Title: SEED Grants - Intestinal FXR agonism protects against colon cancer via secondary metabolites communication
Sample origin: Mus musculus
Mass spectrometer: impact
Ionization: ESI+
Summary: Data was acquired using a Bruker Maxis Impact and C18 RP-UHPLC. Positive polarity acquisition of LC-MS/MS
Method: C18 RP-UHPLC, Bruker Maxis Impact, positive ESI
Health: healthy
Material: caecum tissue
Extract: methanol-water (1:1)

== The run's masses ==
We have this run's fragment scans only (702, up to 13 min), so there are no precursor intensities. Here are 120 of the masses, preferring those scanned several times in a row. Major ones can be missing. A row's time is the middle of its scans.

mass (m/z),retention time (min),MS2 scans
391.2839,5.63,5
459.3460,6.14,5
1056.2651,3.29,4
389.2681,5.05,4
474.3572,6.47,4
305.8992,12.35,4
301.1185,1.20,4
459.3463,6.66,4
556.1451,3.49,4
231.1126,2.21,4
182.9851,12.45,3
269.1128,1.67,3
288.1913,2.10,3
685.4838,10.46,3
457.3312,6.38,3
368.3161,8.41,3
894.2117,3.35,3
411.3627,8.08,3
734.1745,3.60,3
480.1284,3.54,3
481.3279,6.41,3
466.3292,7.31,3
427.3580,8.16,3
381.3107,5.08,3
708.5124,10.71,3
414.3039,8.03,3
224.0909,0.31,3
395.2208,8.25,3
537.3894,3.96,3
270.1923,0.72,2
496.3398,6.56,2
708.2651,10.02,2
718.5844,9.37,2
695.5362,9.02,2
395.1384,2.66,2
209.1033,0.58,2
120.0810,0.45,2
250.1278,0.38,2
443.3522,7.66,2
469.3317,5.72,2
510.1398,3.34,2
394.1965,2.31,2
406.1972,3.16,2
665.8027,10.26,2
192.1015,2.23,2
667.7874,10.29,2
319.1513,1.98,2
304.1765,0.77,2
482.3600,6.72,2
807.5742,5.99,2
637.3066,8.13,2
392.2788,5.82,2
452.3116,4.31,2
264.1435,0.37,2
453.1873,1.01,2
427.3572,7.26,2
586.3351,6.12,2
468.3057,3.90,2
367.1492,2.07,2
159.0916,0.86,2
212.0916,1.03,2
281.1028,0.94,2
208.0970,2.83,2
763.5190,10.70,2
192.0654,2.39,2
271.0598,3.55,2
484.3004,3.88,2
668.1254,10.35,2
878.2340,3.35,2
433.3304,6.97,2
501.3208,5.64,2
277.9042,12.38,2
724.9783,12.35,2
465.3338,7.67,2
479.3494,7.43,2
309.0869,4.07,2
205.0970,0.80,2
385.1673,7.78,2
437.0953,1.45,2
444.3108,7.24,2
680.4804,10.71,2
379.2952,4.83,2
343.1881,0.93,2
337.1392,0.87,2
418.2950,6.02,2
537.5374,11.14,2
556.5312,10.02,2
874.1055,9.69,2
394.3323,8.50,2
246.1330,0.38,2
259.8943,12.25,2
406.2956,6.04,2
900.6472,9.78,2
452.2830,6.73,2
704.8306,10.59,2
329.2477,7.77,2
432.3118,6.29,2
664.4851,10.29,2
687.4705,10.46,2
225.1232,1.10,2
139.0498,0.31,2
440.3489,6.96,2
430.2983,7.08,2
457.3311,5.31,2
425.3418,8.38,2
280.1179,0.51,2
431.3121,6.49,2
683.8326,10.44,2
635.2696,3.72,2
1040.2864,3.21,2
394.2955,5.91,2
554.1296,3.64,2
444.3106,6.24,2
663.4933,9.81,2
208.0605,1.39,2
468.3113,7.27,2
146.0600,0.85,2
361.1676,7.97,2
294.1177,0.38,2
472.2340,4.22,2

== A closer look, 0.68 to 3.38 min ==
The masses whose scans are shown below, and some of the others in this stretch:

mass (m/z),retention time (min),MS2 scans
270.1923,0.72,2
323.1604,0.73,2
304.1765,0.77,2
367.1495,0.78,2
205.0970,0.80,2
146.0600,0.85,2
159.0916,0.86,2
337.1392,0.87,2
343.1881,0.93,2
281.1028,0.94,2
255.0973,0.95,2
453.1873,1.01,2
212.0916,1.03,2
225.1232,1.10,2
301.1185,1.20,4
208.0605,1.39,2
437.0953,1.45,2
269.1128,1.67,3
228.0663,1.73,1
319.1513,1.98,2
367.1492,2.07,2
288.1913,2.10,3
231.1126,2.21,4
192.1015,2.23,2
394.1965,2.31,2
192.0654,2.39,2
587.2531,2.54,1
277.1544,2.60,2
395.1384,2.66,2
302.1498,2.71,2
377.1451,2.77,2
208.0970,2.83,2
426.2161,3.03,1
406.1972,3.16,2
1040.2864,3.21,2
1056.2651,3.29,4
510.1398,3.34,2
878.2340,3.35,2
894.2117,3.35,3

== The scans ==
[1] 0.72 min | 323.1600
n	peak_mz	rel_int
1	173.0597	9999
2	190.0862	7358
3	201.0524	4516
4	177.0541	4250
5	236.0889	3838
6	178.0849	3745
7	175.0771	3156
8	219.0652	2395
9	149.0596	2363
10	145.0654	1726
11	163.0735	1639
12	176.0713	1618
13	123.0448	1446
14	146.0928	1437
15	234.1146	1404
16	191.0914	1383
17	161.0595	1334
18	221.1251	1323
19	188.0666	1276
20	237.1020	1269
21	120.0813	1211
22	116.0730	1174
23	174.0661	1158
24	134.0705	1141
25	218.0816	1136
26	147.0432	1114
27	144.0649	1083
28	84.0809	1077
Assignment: Best ion formula, uncertain: C16H23N2O5+.
Peaks: 84.0809 C5H10N+; 120.0813 C8H10N+; 123.0448 C7H7O2+; 144.0649 C6H10NO3+; 145.0654 C10H9O+; 147.0432 C9H7O2+; 149.0596 C9H9O2+; 161.0595 C10H9O2+; 173.0597 C11H9O2+; 176.0713 C10H10NO2+; 177.0541 C10H9O3+; 190.0862 C11H12NO2+; 218.0816 C12H12NO3+; 219.0652 C12H11O4+; 234.1146 C16H14N2+•; 237.1020 C15H13N2O+

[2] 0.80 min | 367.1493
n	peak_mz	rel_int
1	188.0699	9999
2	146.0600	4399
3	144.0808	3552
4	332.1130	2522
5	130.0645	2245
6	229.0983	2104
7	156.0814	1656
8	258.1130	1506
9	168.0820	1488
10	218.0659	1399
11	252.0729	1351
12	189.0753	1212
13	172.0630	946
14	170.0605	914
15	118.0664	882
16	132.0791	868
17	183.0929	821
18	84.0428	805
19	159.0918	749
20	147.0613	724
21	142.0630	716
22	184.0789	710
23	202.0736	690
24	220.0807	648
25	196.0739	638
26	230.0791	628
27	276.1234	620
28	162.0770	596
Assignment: Level 3: C17H22N2O7 | [M+H]+ | 1-beta-D-Glucopyranosyl-L-tryptophan or isomer | NC(Cc1cn(C2OC(CO)C(O)C(O)C2O)c2ccccc12)C(=O)O.
Peaks: 130.0645 C9H8N+; 144.0808 C10H10N+; 146.0600 C9H8NO+; 156.0814 C11H10N+; 159.0918 C10H11N2+; 170.0605 C11H8NO+; 188.0699 C11H10NO2+; 218.0659 C8H12NO6+; 220.0807 C8H14NO6+; 229.0983 C13H13N2O2+; 258.1130 C15H16NO3+; 276.1234 C15H18NO4+; 332.1130 C17H18NO6+

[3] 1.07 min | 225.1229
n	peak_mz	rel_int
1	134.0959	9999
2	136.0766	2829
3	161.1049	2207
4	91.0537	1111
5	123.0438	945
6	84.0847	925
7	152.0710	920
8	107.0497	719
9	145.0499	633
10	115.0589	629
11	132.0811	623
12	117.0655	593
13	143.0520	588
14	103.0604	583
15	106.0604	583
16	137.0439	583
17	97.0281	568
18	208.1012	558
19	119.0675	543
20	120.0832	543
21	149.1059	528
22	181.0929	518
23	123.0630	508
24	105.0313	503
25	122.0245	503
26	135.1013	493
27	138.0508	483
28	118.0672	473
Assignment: The ion is C11H17N2O3+.
Peaks: 91.0537 C7H7+; 97.0281 C5H5O2+; 107.0497 C7H7O+; 117.0655 C4H9N2O2+; 122.0245 C6H4NO2+; 123.0438 C7H7O2+; 132.0811 C9H10N+; 134.0959 C9H12N+; 136.0766 C8H10NO+; 152.0710 C8H10NO2+

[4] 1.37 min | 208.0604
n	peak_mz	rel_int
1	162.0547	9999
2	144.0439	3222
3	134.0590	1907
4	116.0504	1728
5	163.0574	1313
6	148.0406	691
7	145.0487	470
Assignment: The ion is C10H10NO4+. This ion alone may not settle the call.
Peaks: 116.0504 C8H6N+; 144.0439 C9H6NO+; 162.0547 C9H8NO2+

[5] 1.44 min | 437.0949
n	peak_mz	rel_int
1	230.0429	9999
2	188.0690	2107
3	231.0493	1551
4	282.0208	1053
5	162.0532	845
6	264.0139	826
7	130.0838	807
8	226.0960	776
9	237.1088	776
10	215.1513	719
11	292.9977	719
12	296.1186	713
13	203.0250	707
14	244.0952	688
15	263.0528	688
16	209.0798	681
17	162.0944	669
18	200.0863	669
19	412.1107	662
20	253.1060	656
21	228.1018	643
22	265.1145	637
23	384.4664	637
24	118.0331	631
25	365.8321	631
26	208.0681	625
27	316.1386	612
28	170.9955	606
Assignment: Likely formula C10H9NO4 ([2M+Na]+, ion C20H18N2NaO8+). This ion alone may not settle the call.
Peaks: 162.0532 C7H9NNaO2+; 188.0690 C9H11NNaO2+; 228.1018 C14H14NO2+; 230.0429 C10H9NNaO4+; 231.0493 C9H11O7+; 263.0528 C11H12NaO6+; 264.0139 C11H6NO7+; 282.0208 C9H9NNaO8+

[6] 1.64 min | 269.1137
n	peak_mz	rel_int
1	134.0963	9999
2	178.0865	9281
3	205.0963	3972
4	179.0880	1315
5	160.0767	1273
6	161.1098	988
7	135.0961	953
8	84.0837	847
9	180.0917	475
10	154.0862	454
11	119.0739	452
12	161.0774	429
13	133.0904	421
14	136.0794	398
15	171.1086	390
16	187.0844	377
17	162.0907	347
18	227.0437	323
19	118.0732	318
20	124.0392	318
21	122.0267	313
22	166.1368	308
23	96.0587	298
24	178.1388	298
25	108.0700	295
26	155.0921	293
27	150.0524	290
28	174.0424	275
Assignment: Likely formula C12H16N2O5 ([M+H]+, ion C12H17N2O5+). Likely class: Carboxylic acids and derivatives.
Peaks: 134.0963 C9H12N+; 154.0862 C8H12NO2+; 160.0767 C10H10NO+; 178.0865 C10H12NO2+; 205.0963 C11H13N2O2+
Chance of each structure for C12H16N2O5 [M+H]+: 19% NC(CCCCn1c(C=O)ccc1C(=O)O)C(=O)O (in silico); 81% not listed

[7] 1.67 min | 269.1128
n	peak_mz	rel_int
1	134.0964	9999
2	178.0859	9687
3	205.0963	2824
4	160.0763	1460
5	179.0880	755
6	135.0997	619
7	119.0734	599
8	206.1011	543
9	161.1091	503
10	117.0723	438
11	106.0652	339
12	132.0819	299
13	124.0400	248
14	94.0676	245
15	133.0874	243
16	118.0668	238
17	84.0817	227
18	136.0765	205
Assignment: Likely formula C12H16N2O5 ([M+H]+, ion C12H17N2O5+). Likely class: Carboxylic acids and derivatives.
Peaks: 134.0964 C9H12N+; 160.0763 C10H10NO+; 178.0859 C10H12NO2+; 205.0963 C11H13N2O2+
Chance of each structure for C12H16N2O5 [M+H]+: 19% NC(CCCCn1c(C=O)ccc1C(=O)O)C(=O)O (in silico); 81% not listed

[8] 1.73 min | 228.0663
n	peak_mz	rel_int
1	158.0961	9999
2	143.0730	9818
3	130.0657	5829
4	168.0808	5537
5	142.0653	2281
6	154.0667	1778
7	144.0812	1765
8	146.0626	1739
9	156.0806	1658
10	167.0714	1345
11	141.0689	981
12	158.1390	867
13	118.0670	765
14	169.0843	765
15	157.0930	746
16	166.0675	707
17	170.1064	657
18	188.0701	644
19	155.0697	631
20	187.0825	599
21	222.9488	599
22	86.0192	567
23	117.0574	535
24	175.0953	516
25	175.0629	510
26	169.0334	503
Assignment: Mass differences fit C2H2O3 to 154.0667, C3H2O3 to 142.0653. By mass alone: 156.0806 C11H10N+, 142.0653 C10H8N+, 130.0657 C9H8N+. Commonly read as 130.0657 (indole methylene), though other structures fit. Formula: undetermined. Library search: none.

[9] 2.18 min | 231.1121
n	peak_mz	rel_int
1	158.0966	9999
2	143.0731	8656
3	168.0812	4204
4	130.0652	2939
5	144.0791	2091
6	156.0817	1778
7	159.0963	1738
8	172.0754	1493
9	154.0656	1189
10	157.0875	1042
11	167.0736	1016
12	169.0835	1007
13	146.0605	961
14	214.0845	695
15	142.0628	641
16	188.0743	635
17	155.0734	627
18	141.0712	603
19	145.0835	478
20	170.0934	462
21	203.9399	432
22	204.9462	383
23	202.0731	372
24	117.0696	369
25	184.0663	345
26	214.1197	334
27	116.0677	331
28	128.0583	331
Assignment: [M+H]+ of C13H14N2O2. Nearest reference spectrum Tetrahydroharman-3-carboxylic acid, CC1NC(C(=O)O)Cc2c1[nH]c1ccccc21; the fit is partial, so an isomer is as likely.
Peaks: 117.0696 C9H9+; 130.0652 C9H8N+; 143.0731 C10H9N+•; 146.0605 C9H8NO+; 154.0656 C11H8N+; 156.0817 C11H10N+; 158.0966 C11H12N+; 167.0736 C12H9N+•; 168.0812 C12H10N+

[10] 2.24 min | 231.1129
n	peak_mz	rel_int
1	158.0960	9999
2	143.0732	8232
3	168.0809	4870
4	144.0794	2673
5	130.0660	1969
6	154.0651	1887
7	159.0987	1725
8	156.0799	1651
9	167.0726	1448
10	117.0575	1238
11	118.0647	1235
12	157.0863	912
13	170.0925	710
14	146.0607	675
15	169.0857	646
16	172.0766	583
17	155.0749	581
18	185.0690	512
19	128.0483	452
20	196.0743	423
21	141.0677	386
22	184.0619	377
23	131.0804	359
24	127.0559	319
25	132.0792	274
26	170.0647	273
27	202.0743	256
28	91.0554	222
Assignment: Putatively Tetrahydroharman-3-carboxylic acid (C13H14N2O2, [M+H]+): CC1NC(C(=O)O)Cc2c1[nH]c1ccccc21.
Peaks: 117.0575 C8H7N+•; 118.0647 C8H8N+; 130.0660 C9H8N+ indolylmethyl (quinolinium); 143.0732 C10H9N+•; 146.0607 C9H8NO+; 154.0651 C11H8N+; 156.0799 C11H10N+; 158.0960 C11H12N+; 167.0726 C12H9N+•; 168.0809 C12H10N+

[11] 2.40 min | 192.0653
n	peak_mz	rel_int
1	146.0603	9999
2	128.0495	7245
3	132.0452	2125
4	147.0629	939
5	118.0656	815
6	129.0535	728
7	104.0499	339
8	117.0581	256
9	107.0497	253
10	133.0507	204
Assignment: Putatively (2-oxo-2,3-dihydro-1H-indol-3-yl)acetic acid (C10H9NO3, [M+H]+): O=C(O)CC1C(O)=Nc2ccccc21 The isomer 2-oxo-1,2,3,4-tetrahydroquinoline-4-carboxylic acid (O=C1CC(C(=O)O)c2ccccc2N1) fits about as well.
Peaks: 104.0499 C7H6N+; 118.0656 C8H8N+; 128.0495 C9H6N+; 132.0452 C8H6NO+; 146.0603 C9H8NO+

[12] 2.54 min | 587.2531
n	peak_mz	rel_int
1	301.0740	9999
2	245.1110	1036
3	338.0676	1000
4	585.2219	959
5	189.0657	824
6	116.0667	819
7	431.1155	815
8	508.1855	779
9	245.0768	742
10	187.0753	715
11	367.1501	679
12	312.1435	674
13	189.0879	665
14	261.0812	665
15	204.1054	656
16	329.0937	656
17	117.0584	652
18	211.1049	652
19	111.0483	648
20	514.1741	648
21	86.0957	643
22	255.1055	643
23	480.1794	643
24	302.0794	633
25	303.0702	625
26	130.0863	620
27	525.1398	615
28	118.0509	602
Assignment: By mass alone: 130.0863 C6H12NO2+, 86.0957 C5H12N+. Formula: undetermined. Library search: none.

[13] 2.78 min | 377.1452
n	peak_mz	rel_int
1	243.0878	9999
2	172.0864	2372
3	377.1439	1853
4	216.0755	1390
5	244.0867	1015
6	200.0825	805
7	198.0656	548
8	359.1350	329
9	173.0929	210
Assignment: Level 3: C17H20N4O6 | [M+H]+ | Riboflavin or isomer | OC(Cn1c2nc(=O)[nH]c(=O)c-2nc2cc(C)c(C)cc21)C(O)C(O)CO.
Peaks: 172.0864 C10H10N3+; 198.0656 C11H8N3O+; 200.0825 C11H10N3O+; 243.0878 C12H11N4O2+; 359.1350 C17H19N4O5+; 377.1439 C17H21N4O6+ precursor

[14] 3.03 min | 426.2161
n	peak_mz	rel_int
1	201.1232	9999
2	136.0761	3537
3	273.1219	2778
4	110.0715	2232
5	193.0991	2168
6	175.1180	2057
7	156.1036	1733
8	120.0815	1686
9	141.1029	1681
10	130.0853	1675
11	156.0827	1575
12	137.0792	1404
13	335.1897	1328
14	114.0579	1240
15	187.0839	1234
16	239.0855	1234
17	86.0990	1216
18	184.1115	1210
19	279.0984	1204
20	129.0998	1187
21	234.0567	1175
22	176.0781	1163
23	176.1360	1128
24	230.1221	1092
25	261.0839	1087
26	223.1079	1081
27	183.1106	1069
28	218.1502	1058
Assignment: By mass alone: 141.1029 C7H13N2O+, 136.0761 C8H10NO+, 120.0815 C8H10N+. Commonly read as 136.0761 (tyrosine immonium), 120.0815 (phenylalanine immonium), though other structures fit. Formula: undetermined. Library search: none.

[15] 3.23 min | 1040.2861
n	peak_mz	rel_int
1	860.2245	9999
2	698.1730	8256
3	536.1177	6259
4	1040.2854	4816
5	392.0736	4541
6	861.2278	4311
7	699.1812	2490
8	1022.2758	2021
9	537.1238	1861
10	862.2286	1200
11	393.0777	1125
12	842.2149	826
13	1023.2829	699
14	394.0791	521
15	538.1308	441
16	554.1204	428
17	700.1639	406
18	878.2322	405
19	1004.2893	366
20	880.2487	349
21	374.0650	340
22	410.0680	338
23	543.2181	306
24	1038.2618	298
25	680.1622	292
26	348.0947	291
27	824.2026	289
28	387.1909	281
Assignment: Mass differences fit H2O to 1022.2758, C6H12O6 to 860.2245. Formula: undetermined. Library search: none.

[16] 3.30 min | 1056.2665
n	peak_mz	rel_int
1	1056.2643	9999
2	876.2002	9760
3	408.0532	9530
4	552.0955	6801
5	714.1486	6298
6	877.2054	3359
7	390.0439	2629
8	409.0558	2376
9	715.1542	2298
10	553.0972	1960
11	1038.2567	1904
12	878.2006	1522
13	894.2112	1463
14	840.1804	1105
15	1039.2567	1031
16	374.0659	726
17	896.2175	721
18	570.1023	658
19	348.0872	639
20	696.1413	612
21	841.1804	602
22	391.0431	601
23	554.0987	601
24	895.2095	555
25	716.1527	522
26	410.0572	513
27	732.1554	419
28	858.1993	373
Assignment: Mass differences fit H2O to 1038.2567, C6H10O5 to 894.2112. Formula: undetermined. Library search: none.

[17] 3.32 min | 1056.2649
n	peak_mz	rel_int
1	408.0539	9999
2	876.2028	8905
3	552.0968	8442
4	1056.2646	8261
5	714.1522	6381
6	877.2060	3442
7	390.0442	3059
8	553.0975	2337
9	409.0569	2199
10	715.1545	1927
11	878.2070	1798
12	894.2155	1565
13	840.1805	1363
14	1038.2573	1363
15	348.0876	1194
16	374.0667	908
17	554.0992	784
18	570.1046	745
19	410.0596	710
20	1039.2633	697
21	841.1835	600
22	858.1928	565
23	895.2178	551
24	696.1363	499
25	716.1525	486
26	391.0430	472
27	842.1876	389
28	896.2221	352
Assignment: Mass differences fit H2O to 1038.2573, C6H10O5 to 894.2155, C6H12O6 to 876.2028. Formula: undetermined. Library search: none.

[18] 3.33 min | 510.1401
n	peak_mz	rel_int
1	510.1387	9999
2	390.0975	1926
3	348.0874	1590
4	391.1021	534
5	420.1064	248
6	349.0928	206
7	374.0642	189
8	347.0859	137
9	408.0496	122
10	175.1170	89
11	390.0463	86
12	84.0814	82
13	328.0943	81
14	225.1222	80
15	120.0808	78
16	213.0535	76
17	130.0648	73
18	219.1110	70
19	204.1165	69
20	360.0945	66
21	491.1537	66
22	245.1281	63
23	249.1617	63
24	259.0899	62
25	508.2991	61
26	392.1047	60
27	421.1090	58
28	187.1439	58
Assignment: Likely formula C26H23NO10 ([M+H]+, ion C26H24NO10+).
Peaks: 84.0814 C5H10N+; 120.0808 C8H10N+; 348.0874 C20H14NO5+; 390.0463 C17H12NO10+; 390.0975 C22H16NO6+; 420.1064 C23H18NO7+; 510.1387 C26H24NO10+ precursor
Chance of each structure for C26H23NO10 [M+H]+: 18% O=C1OC2(c3ccc(O)cc3Oc3cc(O)ccc32)c2ccc(NC3OC(CO)C(O)C(O)C3O)cc21 (in silico); 82% not listed

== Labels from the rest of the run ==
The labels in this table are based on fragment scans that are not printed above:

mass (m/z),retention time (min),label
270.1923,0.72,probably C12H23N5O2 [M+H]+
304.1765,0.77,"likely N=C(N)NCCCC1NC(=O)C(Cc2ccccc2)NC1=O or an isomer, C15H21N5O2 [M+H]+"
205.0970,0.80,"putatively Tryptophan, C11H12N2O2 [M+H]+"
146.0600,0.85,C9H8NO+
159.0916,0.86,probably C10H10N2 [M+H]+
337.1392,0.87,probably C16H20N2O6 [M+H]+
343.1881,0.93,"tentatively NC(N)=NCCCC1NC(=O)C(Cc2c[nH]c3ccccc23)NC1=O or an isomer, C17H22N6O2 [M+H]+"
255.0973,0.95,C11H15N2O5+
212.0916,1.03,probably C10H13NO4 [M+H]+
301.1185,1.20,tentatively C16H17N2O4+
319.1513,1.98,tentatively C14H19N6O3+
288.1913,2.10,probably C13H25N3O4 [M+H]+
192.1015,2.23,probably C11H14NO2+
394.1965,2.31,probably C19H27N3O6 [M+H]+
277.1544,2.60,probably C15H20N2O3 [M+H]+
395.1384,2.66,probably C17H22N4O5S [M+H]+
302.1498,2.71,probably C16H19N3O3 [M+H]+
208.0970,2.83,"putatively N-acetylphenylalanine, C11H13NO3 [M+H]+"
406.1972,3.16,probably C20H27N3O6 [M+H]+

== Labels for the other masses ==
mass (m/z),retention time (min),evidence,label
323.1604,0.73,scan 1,tentatively C16H23N2O5+
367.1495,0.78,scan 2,"tentatively 1-beta-D-Glucopyranosyl-L-tryptophan or an isomer, C17H22N2O7 [M+H]+"
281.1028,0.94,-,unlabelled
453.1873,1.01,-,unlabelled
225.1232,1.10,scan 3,C11H17N2O3+
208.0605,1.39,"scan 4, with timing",probably [M+H]+ of the molecule that gives 437.0953 (C10H9NO4)
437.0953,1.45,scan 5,probably C10H9NO4 [2M+Na]+
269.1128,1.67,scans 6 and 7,probably C12H16N2O5 [M+H]+
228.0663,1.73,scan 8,unlabelled
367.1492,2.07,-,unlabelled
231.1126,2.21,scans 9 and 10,"putatively Tetrahydroharman-3-carboxylic acid, C13H14N2O2 [M+H]+"
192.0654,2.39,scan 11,"putatively (2-oxo-2,3-dihydro-1H-indol-3-yl)acetic acid or an isomer, C10H9NO3 [M+H]+"
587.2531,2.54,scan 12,unlabelled
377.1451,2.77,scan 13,"tentatively Riboflavin or an isomer, C17H20N4O6 [M+H]+"
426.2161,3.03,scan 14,unlabelled
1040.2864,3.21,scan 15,unlabelled
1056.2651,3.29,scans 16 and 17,unlabelled
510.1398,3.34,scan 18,probably C26H23NO10 [M+H]+
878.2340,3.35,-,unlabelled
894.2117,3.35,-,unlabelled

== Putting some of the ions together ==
- At 1.45 min, 2 masses probably come from one molecule, C10H9NO4: 437.0953 [2M+Na]+ and 208.0605 [M+H]+.